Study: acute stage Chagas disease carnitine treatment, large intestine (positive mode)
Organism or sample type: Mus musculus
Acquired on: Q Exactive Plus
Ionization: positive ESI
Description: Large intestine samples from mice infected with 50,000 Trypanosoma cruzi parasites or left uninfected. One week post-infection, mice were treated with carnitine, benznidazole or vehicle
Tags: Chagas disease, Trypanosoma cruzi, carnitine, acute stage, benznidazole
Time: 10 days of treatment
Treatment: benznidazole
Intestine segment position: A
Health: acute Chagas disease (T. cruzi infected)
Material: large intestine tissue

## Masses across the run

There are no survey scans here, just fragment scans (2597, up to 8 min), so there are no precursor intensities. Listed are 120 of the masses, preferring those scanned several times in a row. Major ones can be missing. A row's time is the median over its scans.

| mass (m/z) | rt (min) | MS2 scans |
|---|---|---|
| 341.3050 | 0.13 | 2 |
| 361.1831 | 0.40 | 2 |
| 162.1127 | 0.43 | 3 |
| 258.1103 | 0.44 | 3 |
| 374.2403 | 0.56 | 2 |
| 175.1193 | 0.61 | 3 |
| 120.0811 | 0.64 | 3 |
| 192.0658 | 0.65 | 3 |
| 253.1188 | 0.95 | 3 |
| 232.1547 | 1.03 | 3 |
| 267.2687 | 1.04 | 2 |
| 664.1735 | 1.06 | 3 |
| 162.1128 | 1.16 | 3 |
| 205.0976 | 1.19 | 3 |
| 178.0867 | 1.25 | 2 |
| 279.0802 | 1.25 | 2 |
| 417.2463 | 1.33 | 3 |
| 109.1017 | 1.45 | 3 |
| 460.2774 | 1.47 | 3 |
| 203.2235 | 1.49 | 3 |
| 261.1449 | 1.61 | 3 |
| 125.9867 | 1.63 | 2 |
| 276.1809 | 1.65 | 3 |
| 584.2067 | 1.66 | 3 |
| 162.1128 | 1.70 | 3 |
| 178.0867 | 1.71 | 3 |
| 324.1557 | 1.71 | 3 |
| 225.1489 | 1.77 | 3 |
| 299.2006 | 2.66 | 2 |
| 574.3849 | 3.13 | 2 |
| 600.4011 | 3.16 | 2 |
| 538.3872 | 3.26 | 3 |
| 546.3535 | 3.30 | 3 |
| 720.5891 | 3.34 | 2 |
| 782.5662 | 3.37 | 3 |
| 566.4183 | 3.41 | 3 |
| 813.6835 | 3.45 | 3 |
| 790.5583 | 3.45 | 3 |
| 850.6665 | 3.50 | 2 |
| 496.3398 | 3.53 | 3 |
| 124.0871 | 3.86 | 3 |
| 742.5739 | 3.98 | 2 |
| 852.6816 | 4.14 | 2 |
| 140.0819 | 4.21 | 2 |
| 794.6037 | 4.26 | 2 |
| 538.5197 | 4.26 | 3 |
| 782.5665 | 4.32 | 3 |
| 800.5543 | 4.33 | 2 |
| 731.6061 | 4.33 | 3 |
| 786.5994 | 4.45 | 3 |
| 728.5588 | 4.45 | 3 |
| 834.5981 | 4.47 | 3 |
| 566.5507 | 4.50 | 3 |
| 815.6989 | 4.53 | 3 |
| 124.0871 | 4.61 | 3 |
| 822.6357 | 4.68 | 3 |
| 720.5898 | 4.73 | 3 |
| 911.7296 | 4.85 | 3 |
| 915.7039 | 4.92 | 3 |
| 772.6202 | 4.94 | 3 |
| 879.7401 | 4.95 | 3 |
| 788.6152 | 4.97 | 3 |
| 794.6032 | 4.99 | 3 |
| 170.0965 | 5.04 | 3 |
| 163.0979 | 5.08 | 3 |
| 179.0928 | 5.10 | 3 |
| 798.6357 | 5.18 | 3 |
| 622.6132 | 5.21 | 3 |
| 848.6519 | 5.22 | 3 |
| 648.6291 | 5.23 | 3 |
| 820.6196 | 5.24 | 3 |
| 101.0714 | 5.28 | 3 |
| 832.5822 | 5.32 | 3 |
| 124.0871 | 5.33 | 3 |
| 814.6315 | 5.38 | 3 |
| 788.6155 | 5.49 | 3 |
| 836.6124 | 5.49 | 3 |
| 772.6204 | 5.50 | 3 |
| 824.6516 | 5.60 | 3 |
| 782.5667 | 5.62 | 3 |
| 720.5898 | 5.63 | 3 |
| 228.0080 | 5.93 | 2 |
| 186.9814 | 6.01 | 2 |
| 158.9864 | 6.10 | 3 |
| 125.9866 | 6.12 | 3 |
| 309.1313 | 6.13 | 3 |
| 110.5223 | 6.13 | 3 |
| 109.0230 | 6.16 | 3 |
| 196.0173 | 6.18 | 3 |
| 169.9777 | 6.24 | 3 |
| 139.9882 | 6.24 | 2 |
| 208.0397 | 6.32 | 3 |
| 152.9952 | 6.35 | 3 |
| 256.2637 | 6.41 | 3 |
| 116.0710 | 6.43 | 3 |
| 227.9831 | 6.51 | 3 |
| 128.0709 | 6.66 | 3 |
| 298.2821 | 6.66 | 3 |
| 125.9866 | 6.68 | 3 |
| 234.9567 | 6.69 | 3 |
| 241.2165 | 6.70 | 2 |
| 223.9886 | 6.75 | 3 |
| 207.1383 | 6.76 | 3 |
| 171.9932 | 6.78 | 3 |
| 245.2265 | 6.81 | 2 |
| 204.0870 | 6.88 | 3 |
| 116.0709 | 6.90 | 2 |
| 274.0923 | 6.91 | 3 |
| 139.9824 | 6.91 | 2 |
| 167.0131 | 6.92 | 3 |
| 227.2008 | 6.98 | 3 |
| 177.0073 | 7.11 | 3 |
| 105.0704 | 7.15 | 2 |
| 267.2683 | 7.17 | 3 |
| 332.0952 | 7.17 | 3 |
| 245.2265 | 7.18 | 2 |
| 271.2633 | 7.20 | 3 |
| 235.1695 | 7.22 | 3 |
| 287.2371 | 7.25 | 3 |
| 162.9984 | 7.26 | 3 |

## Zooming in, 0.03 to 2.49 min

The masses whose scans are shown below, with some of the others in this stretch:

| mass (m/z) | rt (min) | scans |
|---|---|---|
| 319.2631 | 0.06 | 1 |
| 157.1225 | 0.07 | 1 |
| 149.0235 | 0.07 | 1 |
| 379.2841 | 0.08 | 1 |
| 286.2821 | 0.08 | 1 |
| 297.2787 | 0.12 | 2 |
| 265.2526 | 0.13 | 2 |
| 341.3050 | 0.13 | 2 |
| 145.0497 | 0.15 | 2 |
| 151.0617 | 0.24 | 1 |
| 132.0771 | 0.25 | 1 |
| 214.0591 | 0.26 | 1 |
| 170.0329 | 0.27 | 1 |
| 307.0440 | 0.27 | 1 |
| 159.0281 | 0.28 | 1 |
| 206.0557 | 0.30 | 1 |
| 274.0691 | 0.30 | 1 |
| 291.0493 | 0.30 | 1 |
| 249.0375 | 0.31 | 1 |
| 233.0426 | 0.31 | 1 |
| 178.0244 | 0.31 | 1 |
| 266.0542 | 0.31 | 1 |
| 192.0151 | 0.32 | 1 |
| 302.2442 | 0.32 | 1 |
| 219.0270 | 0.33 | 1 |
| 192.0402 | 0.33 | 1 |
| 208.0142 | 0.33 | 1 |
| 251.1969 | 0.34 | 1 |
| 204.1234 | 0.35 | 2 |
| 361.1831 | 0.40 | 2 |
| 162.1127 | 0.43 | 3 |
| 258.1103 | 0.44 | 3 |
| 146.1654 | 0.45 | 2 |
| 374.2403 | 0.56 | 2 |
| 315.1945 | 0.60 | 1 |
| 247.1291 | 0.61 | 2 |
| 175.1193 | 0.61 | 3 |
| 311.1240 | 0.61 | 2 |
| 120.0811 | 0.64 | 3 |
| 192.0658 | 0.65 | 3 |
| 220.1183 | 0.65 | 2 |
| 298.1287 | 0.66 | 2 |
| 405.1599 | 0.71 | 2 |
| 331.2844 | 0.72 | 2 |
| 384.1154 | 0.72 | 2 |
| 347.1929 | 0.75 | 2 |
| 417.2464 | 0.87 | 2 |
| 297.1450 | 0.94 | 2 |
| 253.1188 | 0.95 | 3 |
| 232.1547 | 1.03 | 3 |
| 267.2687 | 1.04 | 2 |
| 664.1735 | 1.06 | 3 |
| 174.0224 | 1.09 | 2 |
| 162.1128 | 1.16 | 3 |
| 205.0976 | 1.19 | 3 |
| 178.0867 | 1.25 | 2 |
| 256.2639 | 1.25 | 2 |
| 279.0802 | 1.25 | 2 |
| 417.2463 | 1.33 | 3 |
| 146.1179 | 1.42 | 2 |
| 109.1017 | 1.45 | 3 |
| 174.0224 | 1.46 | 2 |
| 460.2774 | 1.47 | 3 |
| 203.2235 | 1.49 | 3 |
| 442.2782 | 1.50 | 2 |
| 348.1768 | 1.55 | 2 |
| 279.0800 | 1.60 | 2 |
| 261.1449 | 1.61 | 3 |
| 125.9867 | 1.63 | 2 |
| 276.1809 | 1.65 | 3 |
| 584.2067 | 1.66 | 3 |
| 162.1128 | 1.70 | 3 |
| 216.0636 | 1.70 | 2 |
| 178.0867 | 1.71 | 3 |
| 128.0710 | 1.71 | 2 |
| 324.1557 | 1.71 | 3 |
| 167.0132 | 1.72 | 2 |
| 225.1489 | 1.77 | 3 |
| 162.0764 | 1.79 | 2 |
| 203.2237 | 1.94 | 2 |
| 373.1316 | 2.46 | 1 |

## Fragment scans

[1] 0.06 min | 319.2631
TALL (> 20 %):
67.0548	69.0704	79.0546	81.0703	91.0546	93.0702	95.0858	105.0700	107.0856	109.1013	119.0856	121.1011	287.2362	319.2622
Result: Tentatively the lipid FA 20:3;O methyl ester (C21H36O3, [M+H-H2O]+). (p = 0.73).
Assigned peaks: 67.0548 C5H7+; 69.0704 C5H9+; 79.0546 C6H7+; 81.0703 C6H9+; 91.0546 C7H7+; 93.0702 C7H9+; 95.0858 C7H11+; 105.0700 C8H9+; 107.0856 C8H11+; 109.1013 C8H13+; 119.0856 C9H11+; 121.1011 C9H13+; 287.2362 C20H31O+ (CH4O lost); 319.2622 C21H35O2+ precursor

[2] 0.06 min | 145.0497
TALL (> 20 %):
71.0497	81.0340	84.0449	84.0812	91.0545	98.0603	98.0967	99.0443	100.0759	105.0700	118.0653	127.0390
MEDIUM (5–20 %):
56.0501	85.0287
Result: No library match. No formula scored well. Precursor loses H2O to 127.0390, CH2O2 to 99.0443, CH2O2 + H2O to 81.0340, C2H2O3 to 71.0497. Low-mass fragments fit 99.0443 C5H7O2+, 91.0545 C7H7+, 85.0287 C4H5O2+, 84.0449 C4H6NO+, 81.0340 C5H5O+, 71.0497 C4H7O+.

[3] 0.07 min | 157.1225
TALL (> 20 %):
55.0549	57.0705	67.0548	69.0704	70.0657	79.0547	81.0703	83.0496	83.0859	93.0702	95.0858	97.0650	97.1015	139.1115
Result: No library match. No formula scored well. Precursor loses H2O to 139.1115, C2H4O2 to 97.1015. Low-mass fragments fit 97.1015 C7H13+, 97.0650 C6H9O+, 95.0858 C7H11+, 83.0859 C6H11+, 83.0496 C5H7O+, 81.0703 C6H9+, 69.0704 C5H9+, 67.0548 C5H7+, 57.0705 C4H9+, 55.0549 C4H7+.

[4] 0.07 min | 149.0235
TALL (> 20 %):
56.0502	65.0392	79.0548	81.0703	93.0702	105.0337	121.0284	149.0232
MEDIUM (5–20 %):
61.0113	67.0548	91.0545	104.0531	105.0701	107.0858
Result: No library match. No formula scored well. Precursor loses CO to 121.0284, CO2 to 105.0337. Low-mass fragments fit 65.0392 C5H5+.

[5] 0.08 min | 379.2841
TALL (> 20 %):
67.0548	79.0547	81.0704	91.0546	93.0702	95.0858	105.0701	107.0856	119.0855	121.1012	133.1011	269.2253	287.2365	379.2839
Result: Tentatively the lipid MG 20:4 (C23H38O4, [M+H]+). (p = 0.55).
Assigned peaks: 67.0548 C5H7+; 79.0547 C6H7+; 81.0704 C6H9+; 91.0546 C7H7+; 93.0702 C7H9+; 95.0858 C7H11+; 105.0701 C8H9+; 107.0856 C8H11+; 119.0855 C9H11+; 121.1012 C9H13+; 133.1011 C10H13+; 287.2365 C20H31O+ (C3H8O3 lost); 379.2839 C23H39O4+ precursor

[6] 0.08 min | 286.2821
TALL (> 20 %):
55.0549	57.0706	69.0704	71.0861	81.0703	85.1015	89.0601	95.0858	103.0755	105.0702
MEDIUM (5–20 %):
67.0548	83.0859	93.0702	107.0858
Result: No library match. No formula scored well. Low-mass fragments fit 85.1015 C6H13+, 83.0859 C6H11+, 81.0703 C6H9+, 71.0861 C5H11+, 69.0704 C5H9+, 67.0548 C5H7+, 57.0706 C4H9+, 55.0549 C4H7+.

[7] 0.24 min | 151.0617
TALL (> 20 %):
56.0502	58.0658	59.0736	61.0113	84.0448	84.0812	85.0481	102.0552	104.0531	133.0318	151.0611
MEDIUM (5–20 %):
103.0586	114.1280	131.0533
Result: Tentative composition C6H7N4O+. This scan alone may not settle the call. Much of the strong signal is not assigned to this ion.

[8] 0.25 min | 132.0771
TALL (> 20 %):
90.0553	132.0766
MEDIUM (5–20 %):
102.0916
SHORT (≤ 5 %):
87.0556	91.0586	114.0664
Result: Likely Creatine, CN(CC(=O)O)C(=N)N (C4H9N3O2, [M+H]+). (p = 0.84). Likely class: Carboxylic acids and derivatives.
Structure candidates for C4H9N3O2 [M+H]+, most likely first: 0.84 Creatine, CN(CC(=O)O)C(=N)N; 0.16 none of these
Assigned peaks: 90.0553 C3H8NO2+ (CH2N2 lost); 132.0766 C4H10N3O2+ precursor

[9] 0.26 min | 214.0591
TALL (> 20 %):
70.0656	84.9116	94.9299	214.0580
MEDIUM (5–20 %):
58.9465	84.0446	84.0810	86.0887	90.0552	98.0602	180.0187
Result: Tentative composition C6H13KN3O3+. Another ion of the same compound would help confirm this.

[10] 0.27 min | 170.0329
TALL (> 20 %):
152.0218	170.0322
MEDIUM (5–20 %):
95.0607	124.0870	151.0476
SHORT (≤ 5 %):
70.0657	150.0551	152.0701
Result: Comes out with scan 8, and the two masses fit one molecule, C4H9N3O2, as [M+H]+ there and [M+K]+ here. Likely Creatine, CN(CC(=O)O)C(=N)N (C4H9N3O2, [M+K]+). (p = 0.79). Likely class: Carboxylic acids and derivatives. Another ion of the same compound would help confirm this.
Assigned peaks: 152.0218 C4H7KN3O+ (H2O lost); 170.0322 C4H9KN3O2+ precursor

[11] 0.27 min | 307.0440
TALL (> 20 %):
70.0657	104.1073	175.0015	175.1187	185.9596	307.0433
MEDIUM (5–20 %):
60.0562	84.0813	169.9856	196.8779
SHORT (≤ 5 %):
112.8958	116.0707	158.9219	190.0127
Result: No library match. No formula scored well. Precursor loses C5H8O4 to 175.0015. Low-mass fragments fit 116.0707 C5H10NO2+, 104.1073 C5H14NO+, 84.0813 C5H10N+, 70.0657 C4H8N+.

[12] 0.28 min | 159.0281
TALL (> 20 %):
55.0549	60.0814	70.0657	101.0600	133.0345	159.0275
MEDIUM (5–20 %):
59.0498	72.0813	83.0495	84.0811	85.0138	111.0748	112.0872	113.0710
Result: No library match. No formula scored well. Low-mass fragments fit 83.0495 C5H7O+, 59.0498 C3H7O+, 55.0549 C4H7+.

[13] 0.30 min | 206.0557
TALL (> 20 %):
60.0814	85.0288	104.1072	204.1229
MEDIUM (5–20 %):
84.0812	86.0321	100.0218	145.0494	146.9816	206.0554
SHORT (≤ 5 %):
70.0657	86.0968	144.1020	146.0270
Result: Tentative composition C5H14NNaO4P+. The call may need more than this one scan.

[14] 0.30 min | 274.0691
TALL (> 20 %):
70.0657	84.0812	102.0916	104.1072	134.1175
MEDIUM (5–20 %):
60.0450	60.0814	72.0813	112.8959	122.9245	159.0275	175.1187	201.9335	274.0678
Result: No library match. Candidate ion formulas, none certain: C7H17NO8P+, score 0.31. Low-mass fragments fit 134.1175 C6H16NO2+, 104.1072 C5H14NO+, 102.0916 C5H12NO+, 84.0812 C5H10N+, 72.0813 C4H10N+, 70.0657 C4H8N+, 60.0814 C3H10N+, 60.0450 C2H6NO+.

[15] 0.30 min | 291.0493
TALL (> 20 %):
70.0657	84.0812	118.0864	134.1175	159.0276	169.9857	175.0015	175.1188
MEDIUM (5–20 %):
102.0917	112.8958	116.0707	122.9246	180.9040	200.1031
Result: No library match. No formula scored well. Low-mass fragments fit 116.0707 C5H10NO2+, 84.0812 C5H10N+, 70.0657 C4H8N+.

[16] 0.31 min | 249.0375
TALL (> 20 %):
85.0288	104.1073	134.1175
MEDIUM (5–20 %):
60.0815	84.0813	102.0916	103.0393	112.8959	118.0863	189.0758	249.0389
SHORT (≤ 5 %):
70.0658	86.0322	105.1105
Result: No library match. No formula scored well. Low-mass fragments fit 103.0393 C4H7O3+, 85.0288 C4H5O2+.

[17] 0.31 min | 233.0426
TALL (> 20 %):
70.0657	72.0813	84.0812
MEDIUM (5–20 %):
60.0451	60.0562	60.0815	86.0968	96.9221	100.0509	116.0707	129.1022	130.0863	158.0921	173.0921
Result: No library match. No formula scored well. Low-mass fragments fit 116.0707 C5H10NO2+, 84.0812 C5H10N+, 72.0813 C4H10N+, 70.0657 C4H8N+, 60.0451 C2H6NO+.

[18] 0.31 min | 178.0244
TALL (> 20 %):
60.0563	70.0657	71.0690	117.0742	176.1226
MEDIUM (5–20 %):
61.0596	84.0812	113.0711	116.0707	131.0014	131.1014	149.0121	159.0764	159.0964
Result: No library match. No formula scored well.

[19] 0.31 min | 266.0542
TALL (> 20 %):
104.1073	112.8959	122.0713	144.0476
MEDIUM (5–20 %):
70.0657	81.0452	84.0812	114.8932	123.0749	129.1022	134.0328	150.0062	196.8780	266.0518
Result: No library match. No formula scored well. Low-mass fragments fit 122.0713 C6H8N3+, 84.0812 C5H10N+, 81.0452 C4H5N2+, 70.0657 C4H8N+.

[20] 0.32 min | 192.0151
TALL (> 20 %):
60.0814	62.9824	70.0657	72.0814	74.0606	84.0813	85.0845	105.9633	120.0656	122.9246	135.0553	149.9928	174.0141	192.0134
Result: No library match. No formula scored well.

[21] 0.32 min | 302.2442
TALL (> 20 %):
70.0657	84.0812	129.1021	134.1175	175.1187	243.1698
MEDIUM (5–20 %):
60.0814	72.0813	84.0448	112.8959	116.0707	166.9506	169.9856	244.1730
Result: Tentative composition C15H32N3O3+. (p = 0.78).
Assigned peaks: 60.0814 C3H10N+; 70.0657 C4H8N+; 72.0813 C4H10N+; 84.0448 C4H6NO+; 84.0812 C5H10N+; 116.0707 C5H10NO2+; 129.1021 C6H13N2O+; 134.1175 C6H16NO2+; 243.1698 C12H23N2O3+ (C3H9N lost)

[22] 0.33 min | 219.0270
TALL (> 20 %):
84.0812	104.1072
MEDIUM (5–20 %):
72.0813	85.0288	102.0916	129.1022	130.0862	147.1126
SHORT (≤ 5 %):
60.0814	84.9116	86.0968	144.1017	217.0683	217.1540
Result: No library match. No formula scored well. Low-mass fragments fit 85.0288 C4H5O2+.

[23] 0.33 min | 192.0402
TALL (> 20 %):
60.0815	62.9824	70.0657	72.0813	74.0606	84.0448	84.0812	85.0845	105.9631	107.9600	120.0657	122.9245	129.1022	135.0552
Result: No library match. No formula scored well. Low-mass fragments fit 84.0448 C4H6NO+.

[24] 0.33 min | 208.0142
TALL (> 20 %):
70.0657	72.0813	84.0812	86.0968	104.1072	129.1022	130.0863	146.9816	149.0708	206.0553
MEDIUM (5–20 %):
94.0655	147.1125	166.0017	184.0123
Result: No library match. No formula scored well.

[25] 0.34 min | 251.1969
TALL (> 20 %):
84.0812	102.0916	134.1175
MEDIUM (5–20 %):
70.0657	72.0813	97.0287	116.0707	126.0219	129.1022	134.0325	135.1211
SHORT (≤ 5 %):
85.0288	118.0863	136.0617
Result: Tentative composition C11H27N2O4+. (p = 0.90). Likely class: Carboxylic acids and derivatives. This scan alone may not settle the call.
Structure candidates for C11H23NO4 [M+NH4]+, most likely first: 0.25 tert-butyl N,N-bis(2-methoxyethyl)carbamate, COCCN(CCOC)C(=O)OC(C)(C)C; 0.75 none of these
Assigned peaks: 70.0657 C4H8N+; 72.0813 C4H10N+; 84.0812 C5H10N+; 97.0287 C5H5O2+; 102.0916 C5H12NO+; 116.0707 C5H10NO2+; 129.1022 C6H13N2O+; 134.1175 C6H16NO2+; 136.0617 C4H10NO4+

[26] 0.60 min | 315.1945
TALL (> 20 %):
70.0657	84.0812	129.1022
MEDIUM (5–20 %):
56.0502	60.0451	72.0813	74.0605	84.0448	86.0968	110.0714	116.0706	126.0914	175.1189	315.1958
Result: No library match. No formula scored well. Low-mass fragments fit 110.0714 C5H8N3+, 86.0968 C5H12N+, 84.0812 C5H10N+, 84.0448 C4H6NO+, 74.0605 C3H8NO+, 72.0813 C4H10N+, 70.0657 C4H8N+, 60.0451 C2H6NO+, 56.0502 C3H6N+.

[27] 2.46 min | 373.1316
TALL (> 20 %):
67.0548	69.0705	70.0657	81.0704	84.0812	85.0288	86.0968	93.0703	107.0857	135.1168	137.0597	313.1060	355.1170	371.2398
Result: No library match. No formula scored well. Low-mass fragments fit 135.1168 C10H15+, 107.0857 C8H11+, 93.0703 C7H9+, 86.0968 C5H12N+, 85.0288 C4H5O2+, 84.0812 C5H10N+, 81.0704 C6H9+, 70.0657 C4H8N+, 69.0705 C5H9+, 67.0548 C5H7+.

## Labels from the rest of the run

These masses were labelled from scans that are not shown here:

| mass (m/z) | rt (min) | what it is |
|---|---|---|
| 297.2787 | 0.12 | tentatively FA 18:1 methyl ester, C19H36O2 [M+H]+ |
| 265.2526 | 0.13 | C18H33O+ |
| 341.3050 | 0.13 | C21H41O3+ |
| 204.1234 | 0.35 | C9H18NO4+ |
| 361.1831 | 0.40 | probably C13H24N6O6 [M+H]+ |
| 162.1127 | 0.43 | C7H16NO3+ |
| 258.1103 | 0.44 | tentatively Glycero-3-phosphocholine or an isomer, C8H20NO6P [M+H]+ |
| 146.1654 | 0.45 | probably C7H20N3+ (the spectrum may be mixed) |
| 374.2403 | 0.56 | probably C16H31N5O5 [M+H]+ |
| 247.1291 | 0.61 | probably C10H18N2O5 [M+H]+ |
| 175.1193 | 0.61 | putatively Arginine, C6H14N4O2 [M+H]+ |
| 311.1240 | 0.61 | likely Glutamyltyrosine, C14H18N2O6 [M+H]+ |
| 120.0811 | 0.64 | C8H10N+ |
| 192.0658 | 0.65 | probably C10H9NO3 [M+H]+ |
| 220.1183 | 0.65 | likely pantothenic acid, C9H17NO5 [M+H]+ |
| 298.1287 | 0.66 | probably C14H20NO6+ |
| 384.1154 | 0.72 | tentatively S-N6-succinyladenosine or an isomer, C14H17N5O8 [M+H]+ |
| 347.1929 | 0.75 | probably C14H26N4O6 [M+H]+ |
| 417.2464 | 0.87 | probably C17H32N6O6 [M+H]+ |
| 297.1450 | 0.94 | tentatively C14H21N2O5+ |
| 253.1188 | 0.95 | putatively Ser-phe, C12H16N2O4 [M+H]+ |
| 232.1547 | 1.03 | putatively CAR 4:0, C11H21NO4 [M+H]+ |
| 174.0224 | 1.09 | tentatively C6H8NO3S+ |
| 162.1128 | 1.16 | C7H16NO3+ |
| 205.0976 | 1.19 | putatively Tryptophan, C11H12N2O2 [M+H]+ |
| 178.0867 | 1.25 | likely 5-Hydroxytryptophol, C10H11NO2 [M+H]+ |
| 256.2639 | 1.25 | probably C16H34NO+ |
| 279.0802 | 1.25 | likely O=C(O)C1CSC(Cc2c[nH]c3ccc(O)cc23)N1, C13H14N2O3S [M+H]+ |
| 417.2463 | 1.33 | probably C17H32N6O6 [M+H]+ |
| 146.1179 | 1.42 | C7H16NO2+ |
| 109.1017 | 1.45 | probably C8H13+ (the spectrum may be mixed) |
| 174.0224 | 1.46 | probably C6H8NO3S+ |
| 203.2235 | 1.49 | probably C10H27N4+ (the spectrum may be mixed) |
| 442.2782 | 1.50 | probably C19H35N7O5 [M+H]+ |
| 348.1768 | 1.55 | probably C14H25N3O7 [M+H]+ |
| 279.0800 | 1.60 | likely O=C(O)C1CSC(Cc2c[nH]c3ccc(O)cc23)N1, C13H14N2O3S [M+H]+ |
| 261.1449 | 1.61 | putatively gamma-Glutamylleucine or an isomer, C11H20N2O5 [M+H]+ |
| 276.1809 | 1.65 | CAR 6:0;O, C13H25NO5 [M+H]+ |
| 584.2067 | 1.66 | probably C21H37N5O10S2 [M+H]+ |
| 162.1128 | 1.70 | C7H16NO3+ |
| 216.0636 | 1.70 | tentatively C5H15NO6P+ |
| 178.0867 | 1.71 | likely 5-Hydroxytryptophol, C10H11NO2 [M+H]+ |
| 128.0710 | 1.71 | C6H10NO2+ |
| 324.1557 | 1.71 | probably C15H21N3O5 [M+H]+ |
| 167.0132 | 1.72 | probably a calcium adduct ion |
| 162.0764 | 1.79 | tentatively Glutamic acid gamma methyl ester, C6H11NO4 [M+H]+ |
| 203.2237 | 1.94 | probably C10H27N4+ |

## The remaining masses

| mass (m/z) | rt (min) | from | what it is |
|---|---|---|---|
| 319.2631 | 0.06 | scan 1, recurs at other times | tentatively FA 20:3;O methyl ester, C21H36O3 [M+H-H2O]+ (perhaps background, or a peak's tail) |
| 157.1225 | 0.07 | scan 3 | unassigned |
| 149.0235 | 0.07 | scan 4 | unassigned |
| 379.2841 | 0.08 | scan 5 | tentatively MG 20:4, C23H38O4 [M+H]+ |
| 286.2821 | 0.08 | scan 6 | unassigned |
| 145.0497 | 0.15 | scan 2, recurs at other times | unassigned (perhaps background, or a peak's tail) |
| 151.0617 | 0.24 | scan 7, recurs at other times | tentatively C6H7N4O+ (the spectrum may be mixed) (perhaps background, or a peak's tail) |
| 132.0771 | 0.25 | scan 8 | likely Creatine, C4H9N3O2 [M+H]+ |
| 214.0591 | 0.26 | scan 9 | tentatively C6H13KN3O3+ |
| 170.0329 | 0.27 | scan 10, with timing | probably [M+K]+ of the molecule that gives 132.0771 (likely Creatine) |
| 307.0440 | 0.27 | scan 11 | unassigned |
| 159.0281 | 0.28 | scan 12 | unassigned |
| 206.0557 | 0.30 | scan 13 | tentatively C5H14NNaO4P+ |
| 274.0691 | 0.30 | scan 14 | unassigned |
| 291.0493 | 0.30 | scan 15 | unassigned |
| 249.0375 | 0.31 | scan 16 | unassigned |
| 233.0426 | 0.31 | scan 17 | unassigned |
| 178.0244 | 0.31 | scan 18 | unassigned |
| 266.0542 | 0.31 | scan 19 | unassigned |
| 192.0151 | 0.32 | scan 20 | unassigned |
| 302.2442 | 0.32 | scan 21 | tentatively C15H32N3O3+ |
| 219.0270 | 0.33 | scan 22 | unassigned |
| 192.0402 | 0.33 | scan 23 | unassigned |
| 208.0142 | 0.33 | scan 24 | unassigned |
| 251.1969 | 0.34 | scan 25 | tentatively C11H27N2O4+ |
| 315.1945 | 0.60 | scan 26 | unassigned |
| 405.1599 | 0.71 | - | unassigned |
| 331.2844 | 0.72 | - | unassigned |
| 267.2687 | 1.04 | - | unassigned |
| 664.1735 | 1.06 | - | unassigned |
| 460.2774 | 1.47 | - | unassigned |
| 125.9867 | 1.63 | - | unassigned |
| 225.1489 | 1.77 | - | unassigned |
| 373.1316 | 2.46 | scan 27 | unassigned |

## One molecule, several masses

- At 0.25 min, 2 masses probably come from one molecule, likely Creatine (C4H9N3O2): 132.0771 [M+H]+ and 170.0329 [M+K]+.